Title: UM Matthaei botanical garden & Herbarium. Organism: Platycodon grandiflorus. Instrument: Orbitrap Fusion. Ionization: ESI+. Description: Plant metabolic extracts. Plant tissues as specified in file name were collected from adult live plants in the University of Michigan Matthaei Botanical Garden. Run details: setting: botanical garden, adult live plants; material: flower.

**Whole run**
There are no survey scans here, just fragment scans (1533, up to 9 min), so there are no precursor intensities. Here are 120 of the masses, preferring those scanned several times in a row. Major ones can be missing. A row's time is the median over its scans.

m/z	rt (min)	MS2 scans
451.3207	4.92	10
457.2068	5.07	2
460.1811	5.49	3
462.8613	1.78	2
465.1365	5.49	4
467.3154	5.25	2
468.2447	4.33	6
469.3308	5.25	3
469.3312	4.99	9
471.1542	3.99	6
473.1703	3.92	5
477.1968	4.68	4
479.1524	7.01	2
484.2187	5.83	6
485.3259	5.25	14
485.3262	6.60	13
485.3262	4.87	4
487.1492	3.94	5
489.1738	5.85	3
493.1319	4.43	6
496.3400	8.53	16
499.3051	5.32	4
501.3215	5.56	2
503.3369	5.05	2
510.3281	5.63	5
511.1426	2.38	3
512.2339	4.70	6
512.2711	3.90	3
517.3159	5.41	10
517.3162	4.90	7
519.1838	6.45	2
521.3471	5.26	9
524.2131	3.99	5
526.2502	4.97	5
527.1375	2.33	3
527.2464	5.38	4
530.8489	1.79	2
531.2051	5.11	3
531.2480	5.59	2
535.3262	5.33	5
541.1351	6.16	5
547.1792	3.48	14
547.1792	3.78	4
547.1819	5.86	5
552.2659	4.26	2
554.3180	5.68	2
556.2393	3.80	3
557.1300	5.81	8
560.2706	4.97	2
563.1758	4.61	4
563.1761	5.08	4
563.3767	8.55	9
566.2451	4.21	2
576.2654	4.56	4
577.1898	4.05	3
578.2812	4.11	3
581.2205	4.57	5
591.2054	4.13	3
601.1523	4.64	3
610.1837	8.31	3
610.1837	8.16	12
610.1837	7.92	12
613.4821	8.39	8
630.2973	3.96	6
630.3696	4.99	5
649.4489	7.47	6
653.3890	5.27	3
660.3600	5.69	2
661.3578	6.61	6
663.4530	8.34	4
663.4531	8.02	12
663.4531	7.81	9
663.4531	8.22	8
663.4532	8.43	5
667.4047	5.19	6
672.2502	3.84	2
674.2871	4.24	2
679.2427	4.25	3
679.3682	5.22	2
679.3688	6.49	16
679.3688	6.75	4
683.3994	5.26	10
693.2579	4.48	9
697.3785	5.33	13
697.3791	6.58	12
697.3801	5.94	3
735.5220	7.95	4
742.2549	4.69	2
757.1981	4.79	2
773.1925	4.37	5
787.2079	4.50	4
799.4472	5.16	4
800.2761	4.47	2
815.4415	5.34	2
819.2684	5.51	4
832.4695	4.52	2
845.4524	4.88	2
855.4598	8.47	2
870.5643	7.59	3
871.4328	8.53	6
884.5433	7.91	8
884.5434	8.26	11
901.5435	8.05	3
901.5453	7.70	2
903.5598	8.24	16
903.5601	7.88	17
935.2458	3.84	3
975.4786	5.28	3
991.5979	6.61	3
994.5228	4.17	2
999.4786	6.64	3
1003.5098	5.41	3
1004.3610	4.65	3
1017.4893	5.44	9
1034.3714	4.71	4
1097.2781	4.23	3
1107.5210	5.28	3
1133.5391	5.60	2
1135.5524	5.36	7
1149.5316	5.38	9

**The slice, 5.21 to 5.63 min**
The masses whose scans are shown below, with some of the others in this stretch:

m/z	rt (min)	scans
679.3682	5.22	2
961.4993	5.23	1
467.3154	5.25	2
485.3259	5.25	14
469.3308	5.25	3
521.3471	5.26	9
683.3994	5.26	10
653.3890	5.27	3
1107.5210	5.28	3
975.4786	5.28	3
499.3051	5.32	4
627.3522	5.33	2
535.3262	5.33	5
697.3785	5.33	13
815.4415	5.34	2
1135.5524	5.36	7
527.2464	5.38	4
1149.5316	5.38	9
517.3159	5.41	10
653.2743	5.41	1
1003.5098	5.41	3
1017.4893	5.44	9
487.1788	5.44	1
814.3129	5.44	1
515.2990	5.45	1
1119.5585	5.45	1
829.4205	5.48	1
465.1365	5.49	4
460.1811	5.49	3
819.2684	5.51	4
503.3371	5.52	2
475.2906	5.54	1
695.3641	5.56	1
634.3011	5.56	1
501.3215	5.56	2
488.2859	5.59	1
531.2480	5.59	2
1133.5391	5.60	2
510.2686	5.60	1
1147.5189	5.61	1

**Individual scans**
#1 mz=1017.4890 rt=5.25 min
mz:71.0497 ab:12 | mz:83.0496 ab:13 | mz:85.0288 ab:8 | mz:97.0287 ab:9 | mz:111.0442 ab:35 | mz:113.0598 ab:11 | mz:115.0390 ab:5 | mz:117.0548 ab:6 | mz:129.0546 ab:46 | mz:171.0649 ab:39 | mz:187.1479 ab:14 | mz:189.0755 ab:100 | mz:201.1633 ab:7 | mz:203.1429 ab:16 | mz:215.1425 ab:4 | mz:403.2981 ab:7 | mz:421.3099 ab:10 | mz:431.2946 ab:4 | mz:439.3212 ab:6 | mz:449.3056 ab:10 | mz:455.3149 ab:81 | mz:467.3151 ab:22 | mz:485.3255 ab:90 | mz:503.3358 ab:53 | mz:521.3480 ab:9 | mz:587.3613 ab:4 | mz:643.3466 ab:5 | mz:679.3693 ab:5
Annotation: Likely formula C49H76O22 ([M+H]+, ion C49H77O22+). Confidence 0.83.
Peak assignments:
- m/z 71.0497 C4H7O+
- m/z 83.0496 C5H7O+
- m/z 85.0288 C4H5O2+
- m/z 97.0287 C5H5O2+
- m/z 111.0442 C6H7O2+
- m/z 113.0598 C6H9O2+
- m/z 115.0390 C5H7O3+
- m/z 117.0548 C5H9O3+
- m/z 129.0546 C6H9O3+
- m/z 171.0649 C8H11O4+
- m/z 187.1479 C14H19+
- m/z 189.0755 C8H13O5+
- m/z 201.1633 C15H21+
- m/z 203.1429 C14H19O+
- m/z 215.1425 C15H19O+
- m/z 403.2981 C29H39O+
- m/z 421.3099 C29H41O2+
- m/z 431.2946 C30H39O2+
- m/z 439.3212 C29H43O3+
- m/z 449.3056 C30H41O3+
- m/z 455.3149 C29H43O4+
- m/z 467.3151 C30H43O4+
- m/z 485.3255 C30H45O5+
- m/z 503.3358 C30H47O6+
- m/z 587.3613 C27H55O13+
- m/z 643.3466 C36H51O10+
- m/z 679.3693 C36H55O12+

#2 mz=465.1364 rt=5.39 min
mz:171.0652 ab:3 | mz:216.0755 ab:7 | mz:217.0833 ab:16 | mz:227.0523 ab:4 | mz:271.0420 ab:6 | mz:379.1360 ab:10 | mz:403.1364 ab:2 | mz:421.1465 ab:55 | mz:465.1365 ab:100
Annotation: Likely formula C20H26O11 ([M+Na]+, ion C20H26NaO11+). Confidence 0.97.
Chance of each structure for C20H26O11 [M+Na]+:
- CC=Cc1cc(OC)c(OC2OC(COC(=O)CC(=O)O)C(O)C(O)C2O)c(OC)c1 (in silico), p=0.18
- none of these, p=0.82
Peak assignments:
- m/z 171.0652 C8H11O4+
- m/z 216.0755 C11H13NaO3+•
- m/z 217.0833 C11H14NaO3+
- m/z 227.0523 C8H12NaO6+
- m/z 271.0420 C9H12NaO8+
- m/z 379.1360 C17H24NaO8+
- m/z 403.1364 C19H24NaO8+
- m/z 421.1465 C19H26NaO9+
- m/z 465.1365 C20H26NaO11+ precursor

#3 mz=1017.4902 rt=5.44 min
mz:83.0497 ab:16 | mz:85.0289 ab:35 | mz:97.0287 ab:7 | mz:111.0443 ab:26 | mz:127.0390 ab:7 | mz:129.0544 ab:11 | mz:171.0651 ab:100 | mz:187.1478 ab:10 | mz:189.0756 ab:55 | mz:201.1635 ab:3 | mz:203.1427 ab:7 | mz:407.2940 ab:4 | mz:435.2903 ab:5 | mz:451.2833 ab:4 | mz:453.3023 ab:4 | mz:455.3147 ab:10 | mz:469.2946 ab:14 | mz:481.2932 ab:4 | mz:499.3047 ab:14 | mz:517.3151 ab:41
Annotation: Composition C49H77O22+; not identified further. Confidence 0.97. Class: Prenol lipids.
Peak assignments:
- m/z 83.0497 C5H7O+
- m/z 85.0289 C4H5O2+
- m/z 97.0287 C5H5O2+
- m/z 111.0443 C6H7O2+
- m/z 127.0390 C6H7O3+
- m/z 129.0544 C6H9O3+
- m/z 171.0651 C8H11O4+
- m/z 187.1478 C14H19+
- m/z 189.0756 C8H13O5+
- m/z 203.1427 C14H19O+
- m/z 407.2940 C28H39O2+
- m/z 435.2903 C29H39O3+
- m/z 453.3023 C29H41O4+
- m/z 455.3147 C29H43O4+
- m/z 469.2946 C29H41O5+
- m/z 481.2932 C30H41O5+
- m/z 499.3047 C30H43O6+
- m/z 517.3151 C30H45O7+

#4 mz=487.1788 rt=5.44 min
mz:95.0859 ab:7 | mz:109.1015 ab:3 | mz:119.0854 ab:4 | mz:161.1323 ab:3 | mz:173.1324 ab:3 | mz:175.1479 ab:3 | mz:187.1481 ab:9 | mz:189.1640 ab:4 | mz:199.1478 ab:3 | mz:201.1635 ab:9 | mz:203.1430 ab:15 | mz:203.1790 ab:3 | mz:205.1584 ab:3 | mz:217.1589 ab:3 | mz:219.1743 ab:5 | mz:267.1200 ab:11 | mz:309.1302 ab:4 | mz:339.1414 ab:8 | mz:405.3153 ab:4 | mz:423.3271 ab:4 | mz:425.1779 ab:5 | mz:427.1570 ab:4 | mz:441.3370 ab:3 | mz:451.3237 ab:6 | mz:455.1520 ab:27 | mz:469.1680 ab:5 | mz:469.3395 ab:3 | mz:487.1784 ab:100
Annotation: Tentative composition C20H32NaO12+. Confidence 0.61.
Peak assignments:
- m/z 95.0859 C7H11+
- m/z 109.1015 C8H13+
- m/z 119.0854 C9H11+
- m/z 161.1323 C12H17+
- m/z 173.1324 C13H17+
- m/z 175.1479 C13H19+
- m/z 187.1481 C14H19+
- m/z 189.1640 C14H21+
- m/z 199.1478 C15H19+
- m/z 201.1635 C15H21+
- m/z 203.1430 C14H19O+
- m/z 203.1790 C15H23+
- m/z 205.1584 C14H21O+
- m/z 217.1589 C15H21O+
- m/z 219.1743 C15H23O+
- m/z 267.1200 C12H20NaO5+
- m/z 309.1302 C14H22NaO6+
- m/z 339.1414 C15H24NaO7+
- m/z 425.1779 C19H30NaO9+
- m/z 427.1570 C18H28NaO10+
- m/z 455.1520 C19H28NaO11+
- m/z 469.1680 C20H30NaO11+
- m/z 487.1784 C20H32NaO12+ precursor

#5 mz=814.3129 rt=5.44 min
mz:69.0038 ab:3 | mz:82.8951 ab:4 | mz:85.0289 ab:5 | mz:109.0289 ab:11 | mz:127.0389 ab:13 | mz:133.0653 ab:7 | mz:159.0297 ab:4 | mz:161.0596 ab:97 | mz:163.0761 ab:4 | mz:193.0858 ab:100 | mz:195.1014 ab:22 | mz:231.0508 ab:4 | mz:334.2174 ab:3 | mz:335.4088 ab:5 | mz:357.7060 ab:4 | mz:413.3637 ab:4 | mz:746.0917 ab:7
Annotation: Small ions: 127.0389 C6H7O3+, 109.0289 C6H5O2+, 85.0289 C4H5O2+. No confident formula. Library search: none.

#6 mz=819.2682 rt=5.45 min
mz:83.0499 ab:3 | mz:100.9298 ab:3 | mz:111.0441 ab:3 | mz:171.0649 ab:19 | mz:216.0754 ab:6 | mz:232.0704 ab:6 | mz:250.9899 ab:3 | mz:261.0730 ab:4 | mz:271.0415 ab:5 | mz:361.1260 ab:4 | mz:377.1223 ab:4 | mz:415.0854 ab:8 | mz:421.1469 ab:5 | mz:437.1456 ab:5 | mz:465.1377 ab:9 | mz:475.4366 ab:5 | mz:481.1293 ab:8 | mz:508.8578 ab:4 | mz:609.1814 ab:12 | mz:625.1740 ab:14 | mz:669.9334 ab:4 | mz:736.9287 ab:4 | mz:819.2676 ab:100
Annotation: Small ions: 111.0441 C6H7O2+, 83.0499 C5H7O+. No confident formula. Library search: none.

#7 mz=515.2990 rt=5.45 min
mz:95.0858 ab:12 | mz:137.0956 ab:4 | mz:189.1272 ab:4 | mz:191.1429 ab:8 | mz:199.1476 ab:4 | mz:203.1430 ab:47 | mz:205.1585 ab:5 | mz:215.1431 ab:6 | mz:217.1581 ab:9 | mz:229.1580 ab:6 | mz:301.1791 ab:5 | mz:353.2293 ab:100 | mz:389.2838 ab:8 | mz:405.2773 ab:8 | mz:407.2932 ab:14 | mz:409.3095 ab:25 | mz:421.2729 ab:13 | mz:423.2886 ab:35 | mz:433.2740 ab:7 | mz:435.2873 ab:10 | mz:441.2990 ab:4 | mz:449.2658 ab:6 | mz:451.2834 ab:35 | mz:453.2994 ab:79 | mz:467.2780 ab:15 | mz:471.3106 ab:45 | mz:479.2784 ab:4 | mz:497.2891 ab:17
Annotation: Precursor ion composition C28H42F3O5+; no structure assigned.
Peak assignments:
- m/z 95.0858 C7H11+
- m/z 191.1429 C13H19O+
- m/z 199.1476 C15H19+
- m/z 203.1430 C14H19O+
- m/z 205.1585 C14H21O+
- m/z 215.1431 C15H19O+
- m/z 217.1581 C15H21O+
- m/z 229.1580 C16H21O+
- m/z 301.1791 C19H25O3+
- m/z 389.2838 C25H38FO2+
- m/z 405.2773 C26H36F3+
- m/z 407.2932 C26H38F3+
- m/z 435.2873 C27H38F3O+
- m/z 449.2658 C27H36F3O2+
- m/z 451.2834 C27H38F3O2+
- m/z 467.2780 C27H38F3O3+
- m/z 471.3106 C27H42F3O3+
- m/z 497.2891 C28H40F3O4+

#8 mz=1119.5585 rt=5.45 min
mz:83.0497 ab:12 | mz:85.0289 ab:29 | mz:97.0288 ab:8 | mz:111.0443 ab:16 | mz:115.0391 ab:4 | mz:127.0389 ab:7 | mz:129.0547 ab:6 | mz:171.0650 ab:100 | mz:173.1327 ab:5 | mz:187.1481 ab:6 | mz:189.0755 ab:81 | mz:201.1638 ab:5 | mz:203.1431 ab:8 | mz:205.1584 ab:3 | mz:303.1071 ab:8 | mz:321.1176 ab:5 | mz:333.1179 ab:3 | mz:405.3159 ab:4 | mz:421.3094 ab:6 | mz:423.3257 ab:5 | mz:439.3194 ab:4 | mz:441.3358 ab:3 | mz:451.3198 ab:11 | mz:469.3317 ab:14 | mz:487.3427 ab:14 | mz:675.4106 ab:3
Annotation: Likely formula C54H86O24 ([M+H]+, ion C54H87O24+). Confidence 0.91.
Peak assignments:
- m/z 83.0497 C5H7O+
- m/z 85.0289 C4H5O2+
- m/z 97.0288 C5H5O2+
- m/z 111.0443 C6H7O2+
- m/z 127.0389 C6H7O3+
- m/z 129.0547 C6H9O3+
- m/z 171.0650 C8H11O4+
- m/z 173.1327 C13H17+
- m/z 187.1481 C14H19+
- m/z 189.0755 C8H13O5+
- m/z 201.1638 C15H21+
- m/z 203.1431 C14H19O+
- m/z 303.1071 C13H19O8+
- m/z 321.1176 C13H21O9+
- m/z 405.3159 C29H41O+
- m/z 421.3094 C29H41O2+
- m/z 423.3257 C29H43O2+
- m/z 439.3194 C29H43O3+
- m/z 451.3198 C30H43O3+
- m/z 469.3317 C30H45O4+
- m/z 487.3427 C30H47O5+

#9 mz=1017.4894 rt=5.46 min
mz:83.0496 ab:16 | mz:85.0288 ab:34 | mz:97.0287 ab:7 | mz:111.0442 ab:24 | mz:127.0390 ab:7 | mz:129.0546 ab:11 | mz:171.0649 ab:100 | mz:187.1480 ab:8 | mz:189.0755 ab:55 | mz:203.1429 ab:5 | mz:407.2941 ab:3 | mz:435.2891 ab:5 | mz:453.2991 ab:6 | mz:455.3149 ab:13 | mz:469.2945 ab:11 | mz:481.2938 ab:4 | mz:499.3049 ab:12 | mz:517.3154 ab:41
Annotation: Composition C49H77O22+; not identified further. Confidence 0.97. Class: Prenol lipids.
Peak assignments:
- m/z 83.0496 C5H7O+
- m/z 85.0288 C4H5O2+
- m/z 97.0287 C5H5O2+
- m/z 111.0442 C6H7O2+
- m/z 127.0390 C6H7O3+
- m/z 129.0546 C6H9O3+
- m/z 171.0649 C8H11O4+
- m/z 187.1480 C14H19+
- m/z 189.0755 C8H13O5+
- m/z 203.1429 C14H19O+
- m/z 435.2891 C29H39O3+
- m/z 453.2991 C29H41O4+
- m/z 455.3149 C29H43O4+
- m/z 469.2945 C29H41O5+
- m/z 499.3049 C30H43O6+
- m/z 517.3154 C30H45O7+

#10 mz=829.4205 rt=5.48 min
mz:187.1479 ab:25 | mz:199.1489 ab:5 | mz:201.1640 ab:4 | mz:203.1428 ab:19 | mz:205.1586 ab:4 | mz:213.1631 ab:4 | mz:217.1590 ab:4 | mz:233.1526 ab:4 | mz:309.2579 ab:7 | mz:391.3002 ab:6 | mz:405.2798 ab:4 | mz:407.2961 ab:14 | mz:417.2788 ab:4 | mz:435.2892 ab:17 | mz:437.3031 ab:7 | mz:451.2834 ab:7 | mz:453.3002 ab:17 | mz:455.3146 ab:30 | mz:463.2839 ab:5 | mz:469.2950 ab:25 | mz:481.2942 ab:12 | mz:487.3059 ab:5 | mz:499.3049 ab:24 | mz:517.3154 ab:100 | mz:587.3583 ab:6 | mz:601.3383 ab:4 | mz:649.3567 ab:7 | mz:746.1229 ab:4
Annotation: Likely formula C41H64O17 ([M+H]+, ion C41H65O17+). Confidence 0.96. Class: Prenol lipids.
Peak assignments:
- m/z 187.1479 C14H19+
- m/z 199.1489 C15H19+
- m/z 201.1640 C15H21+
- m/z 203.1428 C14H19O+
- m/z 205.1586 C14H21O+
- m/z 213.1631 C16H21+
- m/z 233.1526 C15H21O2+
- m/z 309.2579 C23H33+
- m/z 391.3002 C28H39O+
- m/z 405.2798 C28H37O2+
- m/z 407.2961 C28H39O2+
- m/z 417.2788 C29H37O2+
- m/z 435.2892 C29H39O3+
- m/z 437.3031 C29H41O3+
- m/z 451.2834 C29H39O4+
- m/z 453.3002 C29H41O4+
- m/z 455.3146 C29H43O4+
- m/z 469.2950 C29H41O5+
- m/z 481.2942 C30H41O5+
- m/z 487.3059 C29H43O6+
- m/z 499.3049 C30H43O6+
- m/z 517.3154 C30H45O7+
- m/z 587.3583 C34H51O8+
- m/z 649.3567 C35H53O11+

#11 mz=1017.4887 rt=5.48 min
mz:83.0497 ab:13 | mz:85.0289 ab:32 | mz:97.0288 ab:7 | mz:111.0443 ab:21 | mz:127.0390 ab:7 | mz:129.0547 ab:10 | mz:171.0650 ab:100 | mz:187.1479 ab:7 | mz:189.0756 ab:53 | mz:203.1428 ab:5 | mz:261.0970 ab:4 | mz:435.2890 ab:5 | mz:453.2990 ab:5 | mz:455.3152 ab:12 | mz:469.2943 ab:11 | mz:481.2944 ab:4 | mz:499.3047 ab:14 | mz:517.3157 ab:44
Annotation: Composition C49H77O22+; not identified further. Confidence 0.97. Class: Prenol lipids.
Peak assignments:
- m/z 83.0497 C5H7O+
- m/z 85.0289 C4H5O2+
- m/z 97.0288 C5H5O2+
- m/z 111.0443 C6H7O2+
- m/z 127.0390 C6H7O3+
- m/z 129.0547 C6H9O3+
- m/z 171.0650 C8H11O4+
- m/z 187.1479 C14H19+
- m/z 189.0756 C8H13O5+
- m/z 203.1428 C14H19O+
- m/z 435.2890 C29H39O3+
- m/z 453.2990 C29H41O4+
- m/z 455.3152 C29H43O4+
- m/z 469.2943 C29H41O5+
- m/z 499.3047 C30H43O6+
- m/z 517.3157 C30H45O7+

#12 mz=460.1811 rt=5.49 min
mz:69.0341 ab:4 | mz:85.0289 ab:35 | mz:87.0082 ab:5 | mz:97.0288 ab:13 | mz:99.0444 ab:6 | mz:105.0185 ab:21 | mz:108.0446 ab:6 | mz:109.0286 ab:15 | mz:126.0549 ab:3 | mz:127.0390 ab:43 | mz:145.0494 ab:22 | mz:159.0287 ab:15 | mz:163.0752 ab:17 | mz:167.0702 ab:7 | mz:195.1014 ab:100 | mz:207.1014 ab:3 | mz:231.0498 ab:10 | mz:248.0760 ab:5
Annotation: Comes out with scan 2, and together they fit one molecule, C20H26O11, as [M+Na]+ there and [M+NH4]+ here. The ion is then C20H30NO11+.
Chance of each structure for C20H26O11 [M+NH4]+:
- C=CCc1cc(OC)c(OC2OC(COC(=O)CC(=O)O)C(O)C(O)C2O)c(OC)c1 (in silico), p=0.11
- none of these, p=0.89
Peak assignments:
- m/z 69.0341 C4H5O+
- m/z 85.0289 C4H5O2+
- m/z 87.0082 C3H3O3+
- m/z 97.0288 C5H5O2+
- m/z 99.0444 C5H7O2+
- m/z 105.0185 C3H5O4+
- m/z 109.0286 C6H5O2+
- m/z 127.0390 C6H7O3+
- m/z 145.0494 C6H9O4+
- m/z 159.0287 C6H7O5+
- m/z 163.0752 C10H11O2+
- m/z 167.0702 C9H11O3+
- m/z 195.1014 C11H15O3+
- m/z 231.0498 C9H11O7+
- m/z 248.0760 C9H14NO7+

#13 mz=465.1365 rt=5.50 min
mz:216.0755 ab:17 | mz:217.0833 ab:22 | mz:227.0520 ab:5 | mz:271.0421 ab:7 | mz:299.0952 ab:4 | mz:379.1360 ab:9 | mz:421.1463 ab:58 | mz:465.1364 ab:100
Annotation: Likely formula C20H26O11 ([M+Na]+, ion C20H26NaO11+). Confidence 0.97.
Chance of each structure for C20H26O11 [M+Na]+:
- CC=Cc1cc(OC)c(OC2OC(COC(=O)CC(=O)O)C(O)C(O)C2O)c(OC)c1 (in silico), p=0.18
- none of these, p=0.82
Peak assignments:
- m/z 216.0755 C11H13NaO3+•
- m/z 217.0833 C11H14NaO3+
- m/z 227.0520 C8H12NaO6+
- m/z 271.0421 C9H12NaO8+
- m/z 379.1360 C17H24NaO8+
- m/z 421.1463 C19H26NaO9+
- m/z 465.1364 C20H26NaO11+ precursor

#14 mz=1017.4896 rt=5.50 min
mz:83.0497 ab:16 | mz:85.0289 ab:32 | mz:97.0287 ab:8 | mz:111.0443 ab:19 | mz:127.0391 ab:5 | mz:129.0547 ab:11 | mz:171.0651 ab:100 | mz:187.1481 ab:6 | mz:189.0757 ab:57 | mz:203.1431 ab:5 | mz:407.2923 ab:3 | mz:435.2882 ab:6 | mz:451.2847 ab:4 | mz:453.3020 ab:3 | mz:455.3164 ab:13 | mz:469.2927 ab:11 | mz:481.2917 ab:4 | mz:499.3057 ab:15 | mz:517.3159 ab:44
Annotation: Composition C49H77O22+; not identified further. Confidence 0.97.
Peak assignments:
- m/z 83.0497 C5H7O+
- m/z 85.0289 C4H5O2+
- m/z 97.0287 C5H5O2+
- m/z 111.0443 C6H7O2+
- m/z 127.0391 C6H7O3+
- m/z 129.0547 C6H9O3+
- m/z 171.0651 C8H11O4+
- m/z 187.1481 C14H19+
- m/z 189.0757 C8H13O5+
- m/z 203.1431 C14H19O+
- m/z 435.2882 C29H39O3+
- m/z 455.3164 C29H43O4+
- m/z 469.2927 C29H41O5+
- m/z 499.3057 C30H43O6+
- m/z 517.3159 C30H45O7+

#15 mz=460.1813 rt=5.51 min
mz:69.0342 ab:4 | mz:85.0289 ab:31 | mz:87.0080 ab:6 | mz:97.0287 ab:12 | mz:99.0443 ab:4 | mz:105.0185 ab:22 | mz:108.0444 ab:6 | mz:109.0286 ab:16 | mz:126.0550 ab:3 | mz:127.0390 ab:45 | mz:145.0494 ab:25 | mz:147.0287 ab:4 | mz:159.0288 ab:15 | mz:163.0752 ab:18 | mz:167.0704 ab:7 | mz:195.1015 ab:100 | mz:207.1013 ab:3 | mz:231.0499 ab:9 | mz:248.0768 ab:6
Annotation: Comes out with scan 2, and the two masses fit one molecule, C20H26O11, as [M+Na]+ there and [M+NH4]+ here. That would make the ion C20H30NO11+.
Chance of each structure for C20H26O11 [M+NH4]+:
- C=CCc1cc(OC)c(OC2OC(COC(=O)CC(=O)O)C(O)C(O)C2O)c(OC)c1 (in silico), p=0.11
- none of these, p=0.89
Peak assignments:
- m/z 69.0342 C4H5O+
- m/z 85.0289 C4H5O2+
- m/z 87.0080 C3H3O3+
- m/z 97.0287 C5H5O2+
- m/z 105.0185 C3H5O4+
- m/z 109.0286 C6H5O2+
- m/z 127.0390 C6H7O3+
- m/z 145.0494 C6H9O4+
- m/z 147.0287 C5H7O5+
- m/z 159.0288 C6H7O5+
- m/z 163.0752 C10H11O2+
- m/z 167.0704 C9H11O3+
- m/z 195.1015 C11H15O3+
- m/z 231.0499 C9H11O7+
- m/z 248.0768 C9H14NO7+

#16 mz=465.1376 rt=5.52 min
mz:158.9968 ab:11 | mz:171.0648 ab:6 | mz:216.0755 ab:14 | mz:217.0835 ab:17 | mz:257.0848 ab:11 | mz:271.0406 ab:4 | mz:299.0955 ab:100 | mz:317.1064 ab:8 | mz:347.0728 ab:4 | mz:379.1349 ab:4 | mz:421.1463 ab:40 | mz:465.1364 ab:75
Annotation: Composition C20H26NaO11+; not identified further. A better scan would help confirm this.

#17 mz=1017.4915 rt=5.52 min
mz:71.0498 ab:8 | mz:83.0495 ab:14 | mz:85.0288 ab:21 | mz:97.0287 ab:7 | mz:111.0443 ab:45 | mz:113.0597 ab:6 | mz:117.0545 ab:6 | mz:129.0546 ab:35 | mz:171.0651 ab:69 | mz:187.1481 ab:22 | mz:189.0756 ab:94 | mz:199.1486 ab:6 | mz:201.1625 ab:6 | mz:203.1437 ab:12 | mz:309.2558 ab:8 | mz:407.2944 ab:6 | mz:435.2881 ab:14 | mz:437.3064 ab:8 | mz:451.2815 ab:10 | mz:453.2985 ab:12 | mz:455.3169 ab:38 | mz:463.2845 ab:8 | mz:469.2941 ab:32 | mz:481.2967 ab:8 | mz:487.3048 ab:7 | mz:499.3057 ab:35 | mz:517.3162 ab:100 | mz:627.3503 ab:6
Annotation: Likely formula C49H76O22 ([M+H]+, ion C49H77O22+). Confidence 0.93. Class: Prenol lipids.
Peak assignments:
- m/z 71.0498 C4H7O+
- m/z 83.0495 C5H7O+
- m/z 85.0288 C4H5O2+
- m/z 97.0287 C5H5O2+
- m/z 111.0443 C6H7O2+
- m/z 113.0597 C6H9O2+
- m/z 117.0545 C5H9O3+
- m/z 129.0546 C6H9O3+
- m/z 171.0651 C8H11O4+
- m/z 187.1481 C14H19+
- m/z 189.0756 C8H13O5+
- m/z 199.1486 C15H19+
- m/z 203.1437 C14H19O+
- m/z 407.2944 C28H39O2+
- m/z 435.2881 C29H39O3+
- m/z 437.3064 C29H41O3+
- m/z 453.2985 C29H41O4+
- m/z 455.3169 C29H43O4+
- m/z 463.2845 C30H39O4+
- m/z 469.2941 C29H41O5+
- m/z 481.2967 C30H41O5+
- m/z 487.3048 C29H43O6+
- m/z 499.3057 C30H43O6+
- m/z 517.3162 C30H45O7+
- m/z 627.3503 C36H51O9+

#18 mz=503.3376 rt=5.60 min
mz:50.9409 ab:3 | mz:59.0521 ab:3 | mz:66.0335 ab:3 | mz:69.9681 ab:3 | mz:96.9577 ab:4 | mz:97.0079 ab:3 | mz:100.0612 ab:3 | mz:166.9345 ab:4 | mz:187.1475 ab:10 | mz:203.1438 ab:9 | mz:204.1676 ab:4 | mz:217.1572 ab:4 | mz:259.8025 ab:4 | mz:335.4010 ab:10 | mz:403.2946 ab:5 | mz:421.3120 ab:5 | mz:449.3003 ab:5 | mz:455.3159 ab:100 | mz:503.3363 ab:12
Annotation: Composition C30H47O6+; not identified further. A better scan would help confirm this. Confidence 0.97.
Peak assignments:
- m/z 187.1475 C14H19+
- m/z 203.1438 C14H19O+
- m/z 421.3120 C29H41O2+
- m/z 455.3159 C29H43O4+
- m/z 503.3363 C30H47O6+ precursor

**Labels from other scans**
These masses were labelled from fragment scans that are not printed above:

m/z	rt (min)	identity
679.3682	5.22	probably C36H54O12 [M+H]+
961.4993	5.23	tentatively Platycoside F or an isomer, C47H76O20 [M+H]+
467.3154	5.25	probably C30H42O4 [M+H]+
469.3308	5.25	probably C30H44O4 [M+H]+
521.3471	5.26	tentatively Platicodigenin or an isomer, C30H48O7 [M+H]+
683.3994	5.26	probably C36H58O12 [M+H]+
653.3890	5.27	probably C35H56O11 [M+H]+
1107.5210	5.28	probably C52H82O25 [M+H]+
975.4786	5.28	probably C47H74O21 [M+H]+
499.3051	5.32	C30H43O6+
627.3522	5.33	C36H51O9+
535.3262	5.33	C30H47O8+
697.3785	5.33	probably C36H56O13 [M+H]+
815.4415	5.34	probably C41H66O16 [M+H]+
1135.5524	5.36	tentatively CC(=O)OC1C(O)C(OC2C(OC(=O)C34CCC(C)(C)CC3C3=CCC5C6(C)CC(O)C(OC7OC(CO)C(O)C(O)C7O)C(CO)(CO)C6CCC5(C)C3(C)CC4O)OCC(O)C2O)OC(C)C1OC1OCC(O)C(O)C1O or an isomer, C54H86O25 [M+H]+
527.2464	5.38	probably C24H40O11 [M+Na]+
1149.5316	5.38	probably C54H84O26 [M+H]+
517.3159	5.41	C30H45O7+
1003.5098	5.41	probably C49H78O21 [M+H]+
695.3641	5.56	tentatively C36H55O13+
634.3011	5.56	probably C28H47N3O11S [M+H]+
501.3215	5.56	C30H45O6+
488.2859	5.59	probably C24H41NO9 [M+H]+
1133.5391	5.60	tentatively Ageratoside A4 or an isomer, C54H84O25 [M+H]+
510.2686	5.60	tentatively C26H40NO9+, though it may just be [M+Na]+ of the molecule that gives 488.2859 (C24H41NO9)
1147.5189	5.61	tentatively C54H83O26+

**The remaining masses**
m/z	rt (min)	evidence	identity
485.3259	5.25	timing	probably [M+H-2H2O]+ of the molecule that gives 521.3471 (tentatively Platicodigenin or an isomer)
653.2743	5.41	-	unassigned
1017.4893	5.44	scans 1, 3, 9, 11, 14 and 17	probably C49H76O22 [M+H]+
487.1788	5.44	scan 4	tentatively C20H32NaO12+
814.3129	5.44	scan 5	unassigned
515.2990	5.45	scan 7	C28H42F3O5+
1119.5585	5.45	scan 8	probably C54H86O24 [M+H]+
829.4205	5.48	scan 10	probably C41H64O17 [M+H]+
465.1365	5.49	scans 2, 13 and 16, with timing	probably [M+Na]+ of the molecule that gives 460.1811 (C20H26O11)
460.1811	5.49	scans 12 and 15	probably C20H26O11 [M+NH4]+
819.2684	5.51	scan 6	unassigned
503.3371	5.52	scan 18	probably C30H47O6+
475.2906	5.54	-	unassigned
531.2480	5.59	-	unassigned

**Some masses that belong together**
- At 5.26 min, 2 masses probably come from one molecule, tentatively Platicodigenin or an isomer (C30H48O7): 521.3471 [M+H]+ and 485.3259 [M+H-2H2O]+.
- At 5.49 min, 2 masses probably come from one molecule, C20H26O11: 460.1811 [M+NH4]+ and 465.1365 [M+Na]+.